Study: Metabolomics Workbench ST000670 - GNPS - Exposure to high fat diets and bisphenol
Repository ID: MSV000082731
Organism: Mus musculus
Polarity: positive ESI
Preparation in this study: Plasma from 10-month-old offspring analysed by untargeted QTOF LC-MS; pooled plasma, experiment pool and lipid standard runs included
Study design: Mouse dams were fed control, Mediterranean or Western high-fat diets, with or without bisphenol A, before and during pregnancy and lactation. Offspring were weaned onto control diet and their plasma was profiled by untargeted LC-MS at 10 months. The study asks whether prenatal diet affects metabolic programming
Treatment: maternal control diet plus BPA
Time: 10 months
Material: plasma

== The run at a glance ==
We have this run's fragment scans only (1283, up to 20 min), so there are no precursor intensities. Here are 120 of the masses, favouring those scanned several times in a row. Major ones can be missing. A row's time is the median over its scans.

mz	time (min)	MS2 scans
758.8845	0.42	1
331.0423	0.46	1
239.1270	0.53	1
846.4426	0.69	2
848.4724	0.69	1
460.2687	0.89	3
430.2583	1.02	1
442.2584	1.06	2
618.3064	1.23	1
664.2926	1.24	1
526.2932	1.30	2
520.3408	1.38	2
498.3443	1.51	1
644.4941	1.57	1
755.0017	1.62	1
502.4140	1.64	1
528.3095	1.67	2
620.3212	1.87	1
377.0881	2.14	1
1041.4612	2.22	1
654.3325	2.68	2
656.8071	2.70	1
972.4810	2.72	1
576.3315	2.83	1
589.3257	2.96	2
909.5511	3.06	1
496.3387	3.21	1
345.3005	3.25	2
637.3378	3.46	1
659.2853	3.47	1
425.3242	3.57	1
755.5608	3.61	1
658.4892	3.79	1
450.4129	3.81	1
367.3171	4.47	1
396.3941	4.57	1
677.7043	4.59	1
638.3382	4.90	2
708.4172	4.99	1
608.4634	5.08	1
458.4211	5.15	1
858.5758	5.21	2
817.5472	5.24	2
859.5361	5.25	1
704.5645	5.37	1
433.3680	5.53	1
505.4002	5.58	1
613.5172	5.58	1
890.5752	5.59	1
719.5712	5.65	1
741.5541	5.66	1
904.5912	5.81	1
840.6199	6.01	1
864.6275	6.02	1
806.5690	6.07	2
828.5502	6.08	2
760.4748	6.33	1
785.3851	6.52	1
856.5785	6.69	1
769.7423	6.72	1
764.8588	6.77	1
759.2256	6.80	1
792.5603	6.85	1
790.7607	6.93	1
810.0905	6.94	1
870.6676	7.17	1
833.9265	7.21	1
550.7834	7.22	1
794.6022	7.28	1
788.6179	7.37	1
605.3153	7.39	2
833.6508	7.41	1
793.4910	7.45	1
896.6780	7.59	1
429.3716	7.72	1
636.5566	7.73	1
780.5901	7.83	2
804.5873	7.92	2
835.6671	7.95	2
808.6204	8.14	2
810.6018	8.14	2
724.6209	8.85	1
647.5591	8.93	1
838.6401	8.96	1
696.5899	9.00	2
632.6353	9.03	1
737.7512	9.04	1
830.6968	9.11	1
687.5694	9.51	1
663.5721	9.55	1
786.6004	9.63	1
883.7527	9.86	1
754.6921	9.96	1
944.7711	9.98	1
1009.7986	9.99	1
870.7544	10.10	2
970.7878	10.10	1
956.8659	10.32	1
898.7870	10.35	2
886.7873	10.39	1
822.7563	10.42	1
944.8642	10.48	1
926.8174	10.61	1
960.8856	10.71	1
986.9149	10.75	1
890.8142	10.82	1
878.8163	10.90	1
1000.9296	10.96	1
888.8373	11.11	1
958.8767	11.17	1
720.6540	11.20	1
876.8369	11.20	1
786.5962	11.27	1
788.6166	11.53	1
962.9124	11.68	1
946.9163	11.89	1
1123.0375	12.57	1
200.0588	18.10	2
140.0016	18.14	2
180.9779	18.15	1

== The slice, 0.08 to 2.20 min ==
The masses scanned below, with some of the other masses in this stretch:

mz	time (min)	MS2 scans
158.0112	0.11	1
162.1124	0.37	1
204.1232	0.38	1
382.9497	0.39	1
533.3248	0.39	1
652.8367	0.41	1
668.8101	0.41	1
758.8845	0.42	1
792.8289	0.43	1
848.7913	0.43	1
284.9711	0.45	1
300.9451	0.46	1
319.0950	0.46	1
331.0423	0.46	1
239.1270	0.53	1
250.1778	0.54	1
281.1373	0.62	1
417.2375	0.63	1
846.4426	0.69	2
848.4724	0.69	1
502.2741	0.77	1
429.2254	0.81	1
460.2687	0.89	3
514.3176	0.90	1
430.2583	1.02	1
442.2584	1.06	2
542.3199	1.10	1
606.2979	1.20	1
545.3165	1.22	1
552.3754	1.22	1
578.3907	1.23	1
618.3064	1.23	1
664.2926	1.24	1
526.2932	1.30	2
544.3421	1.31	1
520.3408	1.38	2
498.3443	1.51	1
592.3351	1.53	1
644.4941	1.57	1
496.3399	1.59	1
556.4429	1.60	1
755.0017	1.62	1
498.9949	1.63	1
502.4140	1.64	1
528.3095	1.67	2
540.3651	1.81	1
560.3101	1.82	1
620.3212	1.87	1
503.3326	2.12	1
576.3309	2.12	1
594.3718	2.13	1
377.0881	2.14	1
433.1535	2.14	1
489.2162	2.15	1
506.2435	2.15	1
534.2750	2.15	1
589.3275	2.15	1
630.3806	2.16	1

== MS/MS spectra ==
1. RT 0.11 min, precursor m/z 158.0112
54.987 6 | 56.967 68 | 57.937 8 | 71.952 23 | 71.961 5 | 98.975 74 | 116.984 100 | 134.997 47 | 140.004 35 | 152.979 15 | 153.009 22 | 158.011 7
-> Reads as calcium adduct ion (CaC4H8NO3+).

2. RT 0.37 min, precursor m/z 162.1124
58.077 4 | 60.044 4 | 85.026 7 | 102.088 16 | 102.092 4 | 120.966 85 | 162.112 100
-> Composition C7H16NO3+; not identified further. This scan alone may not settle the call.

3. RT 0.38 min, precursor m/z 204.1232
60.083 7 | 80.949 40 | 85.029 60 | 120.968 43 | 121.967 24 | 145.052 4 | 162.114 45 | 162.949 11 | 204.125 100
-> Composition C9H18NO4+; not identified further. This scan alone may not settle the call.

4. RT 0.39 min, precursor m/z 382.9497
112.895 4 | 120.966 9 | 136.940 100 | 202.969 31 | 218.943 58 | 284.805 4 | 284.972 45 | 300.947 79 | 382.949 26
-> Likely inorganic or metal-containing ion.

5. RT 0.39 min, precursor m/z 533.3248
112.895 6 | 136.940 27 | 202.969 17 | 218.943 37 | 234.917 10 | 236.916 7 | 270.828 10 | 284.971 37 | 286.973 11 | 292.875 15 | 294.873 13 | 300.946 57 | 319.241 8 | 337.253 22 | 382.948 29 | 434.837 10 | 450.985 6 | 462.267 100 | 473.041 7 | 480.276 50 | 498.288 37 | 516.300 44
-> Tentatively Taurocholic acid, CC(CCC(=O)NCCS(=O)(=O)O)C1CCC2C3C(O)CC4CC(O)CCC4(C)C3CC(O)C12C or a related isomer (C26H45NO7S, [M+NH4]+). Likely class: Steroids and steroid derivatives. This scan alone may not settle the call.
Annotated peaks:
  m/z 462.267 C26H40NO4S+
  m/z 480.276 C26H42NO5S+
  m/z 498.288 C26H44NO6S+
  m/z 516.300 C26H46NO7S+

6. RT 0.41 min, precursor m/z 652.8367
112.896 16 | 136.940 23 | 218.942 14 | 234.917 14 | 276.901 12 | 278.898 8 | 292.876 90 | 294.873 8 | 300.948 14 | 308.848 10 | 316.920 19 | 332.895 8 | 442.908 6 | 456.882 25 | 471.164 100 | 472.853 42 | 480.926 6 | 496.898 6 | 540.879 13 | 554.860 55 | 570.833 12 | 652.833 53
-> Likely inorganic or metal-containing ion.

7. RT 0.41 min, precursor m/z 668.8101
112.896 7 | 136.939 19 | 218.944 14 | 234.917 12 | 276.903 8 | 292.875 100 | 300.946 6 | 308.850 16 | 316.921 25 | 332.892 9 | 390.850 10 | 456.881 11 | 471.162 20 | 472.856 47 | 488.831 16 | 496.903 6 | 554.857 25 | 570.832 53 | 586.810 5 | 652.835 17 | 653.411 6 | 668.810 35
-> Likely inorganic or metal-containing ion.

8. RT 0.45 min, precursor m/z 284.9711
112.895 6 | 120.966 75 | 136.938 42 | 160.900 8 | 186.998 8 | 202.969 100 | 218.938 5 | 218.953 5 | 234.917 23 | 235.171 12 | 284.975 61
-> Likely inorganic or metal-containing ion.

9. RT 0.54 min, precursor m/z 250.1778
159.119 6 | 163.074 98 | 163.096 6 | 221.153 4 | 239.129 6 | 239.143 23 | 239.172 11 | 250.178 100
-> Composition C13H25NNaO2+; not identified further. Another ion of the same compound would help confirm this.

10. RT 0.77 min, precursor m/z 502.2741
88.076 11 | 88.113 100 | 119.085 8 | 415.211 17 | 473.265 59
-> By mass alone: 119.085 C9H11+, 88.113 C5H14N+, 88.076 C4H10NO+.

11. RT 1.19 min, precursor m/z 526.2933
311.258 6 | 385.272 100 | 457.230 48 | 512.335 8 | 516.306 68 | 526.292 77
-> [M+H]+ of LPE 22:6, C27H44NO7P (rule-based lipid annotation).
Annotated peaks:
  m/z 311.258 C19H35O3+
  m/z 526.292 C27H45NO7P+ (precursor)

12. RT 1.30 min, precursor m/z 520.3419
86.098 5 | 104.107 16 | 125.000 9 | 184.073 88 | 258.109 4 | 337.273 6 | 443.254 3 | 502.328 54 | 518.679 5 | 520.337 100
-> Lipid: LPC 18:2 (C26H50NO7P, [M+H]+). Double-bond position and branching are not determined.
Annotated peaks:
  m/z 104.107 C5H14NO+
  m/z 125.000 C2H6O4P+
  m/z 184.073 C5H15NO4P+
  m/z 258.109 C8H21NO6P+
  m/z 337.273 C21H37O3+
  m/z 502.328 C26H49NO6P+
  m/z 520.337 C26H51NO7P+ (precursor)

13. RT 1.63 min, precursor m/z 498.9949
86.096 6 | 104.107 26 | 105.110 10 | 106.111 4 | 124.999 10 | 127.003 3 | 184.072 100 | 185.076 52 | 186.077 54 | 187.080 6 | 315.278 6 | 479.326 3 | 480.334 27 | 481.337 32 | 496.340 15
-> By mass alone: 104.107 C5H14NO+, 86.096 C5H12N+. Often a marker: 104.107 (choline); isomers are possible.

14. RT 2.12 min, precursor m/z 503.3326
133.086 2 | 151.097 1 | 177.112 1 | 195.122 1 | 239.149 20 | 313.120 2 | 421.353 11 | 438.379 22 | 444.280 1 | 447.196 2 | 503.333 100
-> Best ion formula, uncertain: C28H48NaO6+. This scan alone may not settle the call.

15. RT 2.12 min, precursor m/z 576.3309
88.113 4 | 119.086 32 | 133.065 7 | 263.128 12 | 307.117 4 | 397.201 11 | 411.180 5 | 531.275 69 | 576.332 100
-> Mass differences fit C2H7N to 531.275. By mass alone: 119.086 C9H11+, 88.113 C5H14N+. Candidate ion formulas, none certain: C28H51NO9P+, score 0.46; C35H46NO6+, score 0.28.

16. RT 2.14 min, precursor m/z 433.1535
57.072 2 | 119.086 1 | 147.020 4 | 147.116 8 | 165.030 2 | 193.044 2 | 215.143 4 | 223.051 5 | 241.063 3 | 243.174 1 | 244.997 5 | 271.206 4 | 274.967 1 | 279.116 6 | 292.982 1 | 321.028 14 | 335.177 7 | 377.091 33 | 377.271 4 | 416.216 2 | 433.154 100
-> Mass differences fit C4H8 to 377.091, H3PO4 to 335.177. By mass alone: 147.116 C11H15+. Candidate ion formulas, none certain: C20H25N4O5S+, score 0.17.

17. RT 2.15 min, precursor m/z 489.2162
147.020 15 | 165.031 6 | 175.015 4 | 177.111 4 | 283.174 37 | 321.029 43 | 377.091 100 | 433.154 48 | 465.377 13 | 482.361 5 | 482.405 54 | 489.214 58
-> Best ion formula, uncertain: C23H39O7P2+. Another ion of the same compound would help confirm this.
Annotated peaks:
  m/z 165.031 C5H10O4P+
  m/z 175.015 C6H8O4P+
  m/z 321.029 C11H15O7P2+
  m/z 377.091 C15H23O7P2+
  m/z 433.154 C19H31O7P2+
  m/z 489.214 C23H39O7P2+ (precursor)

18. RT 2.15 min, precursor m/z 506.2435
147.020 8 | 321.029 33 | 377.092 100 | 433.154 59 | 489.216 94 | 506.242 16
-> Likely formula C23H38O7P2 ([M+NH4]+, ion C23H42NO7P2+).
Chance of each structure for C23H38O7P2 [M+NH4]+:
  CC(C)(C)c1cc(C(C)(C)C)c(OP2OCC3(CO2)COP(=O)(O)OC3)c(C(C)(C)C)c1 (in silico), p=18%
  none of these, p=82%
Annotated peaks:
  m/z 147.020 C5H8O3P+
  m/z 321.029 C11H15O7P2+
  m/z 377.092 C15H23O7P2+
  m/z 433.154 C19H31O7P2+
  m/z 489.216 C23H39O7P2+
  m/z 506.242 C23H42NO7P2+ (precursor)

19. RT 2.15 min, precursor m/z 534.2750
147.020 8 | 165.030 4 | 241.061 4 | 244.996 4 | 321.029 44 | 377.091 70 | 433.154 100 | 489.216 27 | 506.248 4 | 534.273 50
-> Mass differences fit C2H7N to 489.216. Candidate ion formulas, none certain: C29H41KN3O4+, score 0.54. If right, neutral C29H41N3O4, [M+K]+. Under C29H41KN3O4+: assigned ions: 489.216 C27H34KN2O4+, 433.154 C23H26KN2O4+, 377.091 C19H18KN2O4+, 321.029 C15H10KN2O4+, 244.996 C9H6KN2O4+, 165.030 C7H5N2O3+, 147.020 C7H8KO+.

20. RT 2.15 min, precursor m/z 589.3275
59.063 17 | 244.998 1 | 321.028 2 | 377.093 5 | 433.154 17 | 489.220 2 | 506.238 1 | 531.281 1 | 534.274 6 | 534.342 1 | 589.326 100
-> Best ion formula, uncertain: C35H45N2O6+. Another ion of the same compound would help confirm this.
Annotated peaks:
  m/z 433.154 C25H23NO6+•
  m/z 534.274 C31H38N2O6+•
  m/z 589.326 C35H45N2O6+ (precursor)

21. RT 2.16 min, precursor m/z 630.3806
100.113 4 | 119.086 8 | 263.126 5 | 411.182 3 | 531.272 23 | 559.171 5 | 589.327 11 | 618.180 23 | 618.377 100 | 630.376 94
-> By mass alone: 119.086 C9H11+. Candidate ion formulas, none certain: C39H52NO6+, score 0.10.

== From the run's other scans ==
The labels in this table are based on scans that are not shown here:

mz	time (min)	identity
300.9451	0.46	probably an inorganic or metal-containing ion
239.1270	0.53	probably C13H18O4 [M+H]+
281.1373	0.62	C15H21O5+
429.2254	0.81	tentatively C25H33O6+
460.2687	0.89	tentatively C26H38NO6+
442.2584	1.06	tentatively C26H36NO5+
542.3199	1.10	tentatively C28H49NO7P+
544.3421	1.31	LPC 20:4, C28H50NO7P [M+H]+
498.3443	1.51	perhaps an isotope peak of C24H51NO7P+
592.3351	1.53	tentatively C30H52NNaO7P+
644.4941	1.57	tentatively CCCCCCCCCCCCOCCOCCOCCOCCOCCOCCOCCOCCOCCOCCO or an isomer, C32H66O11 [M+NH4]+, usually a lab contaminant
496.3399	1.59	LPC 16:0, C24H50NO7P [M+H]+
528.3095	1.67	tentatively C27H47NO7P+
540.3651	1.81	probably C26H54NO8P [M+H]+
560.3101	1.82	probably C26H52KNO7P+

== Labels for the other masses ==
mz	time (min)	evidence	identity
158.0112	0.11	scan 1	probably a calcium adduct ion
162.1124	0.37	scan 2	probably C7H16NO3+
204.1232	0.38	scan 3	probably C9H18NO4+
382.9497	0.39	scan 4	probably an inorganic or metal-containing ion
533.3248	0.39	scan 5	tentatively Taurocholic acid or an isomer, C26H45NO7S [M+NH4]+
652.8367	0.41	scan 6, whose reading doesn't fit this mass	no label
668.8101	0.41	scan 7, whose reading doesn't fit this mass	no label
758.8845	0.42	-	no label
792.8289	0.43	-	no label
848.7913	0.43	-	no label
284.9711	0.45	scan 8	probably an inorganic or metal-containing ion
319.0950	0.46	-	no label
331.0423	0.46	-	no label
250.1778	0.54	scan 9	probably C13H25NNaO2+
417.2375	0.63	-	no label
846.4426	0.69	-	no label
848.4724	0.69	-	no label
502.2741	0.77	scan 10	no label
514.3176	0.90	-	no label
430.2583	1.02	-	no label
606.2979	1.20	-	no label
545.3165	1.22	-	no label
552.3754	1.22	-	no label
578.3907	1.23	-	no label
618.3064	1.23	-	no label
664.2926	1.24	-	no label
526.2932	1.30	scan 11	LPE 22:6, C27H44NO7P [M+H]+
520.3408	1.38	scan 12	LPC 18:2, C26H50NO7P [M+H]+
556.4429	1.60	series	likely an ethoxylated polymer, one of a series with steps of C2H4O
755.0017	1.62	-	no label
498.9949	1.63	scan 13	no label
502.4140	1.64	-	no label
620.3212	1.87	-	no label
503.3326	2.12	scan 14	tentatively C28H48NaO6+
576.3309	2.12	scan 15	no label
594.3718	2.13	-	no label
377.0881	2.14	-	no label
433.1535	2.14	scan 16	no label
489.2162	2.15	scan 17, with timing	probably [M+H]+ of the molecule that gives 506.2435 (C23H38O7P2)
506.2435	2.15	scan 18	probably C23H38O7P2 [M+NH4]+
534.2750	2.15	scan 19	no label
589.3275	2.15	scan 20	tentatively C35H45N2O6+
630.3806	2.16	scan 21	no label

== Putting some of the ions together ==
- At 2.15 min, 2 masses probably come from one molecule, C23H38O7P2: 506.2435 [M+NH4]+ and 489.2162 [M+H]+.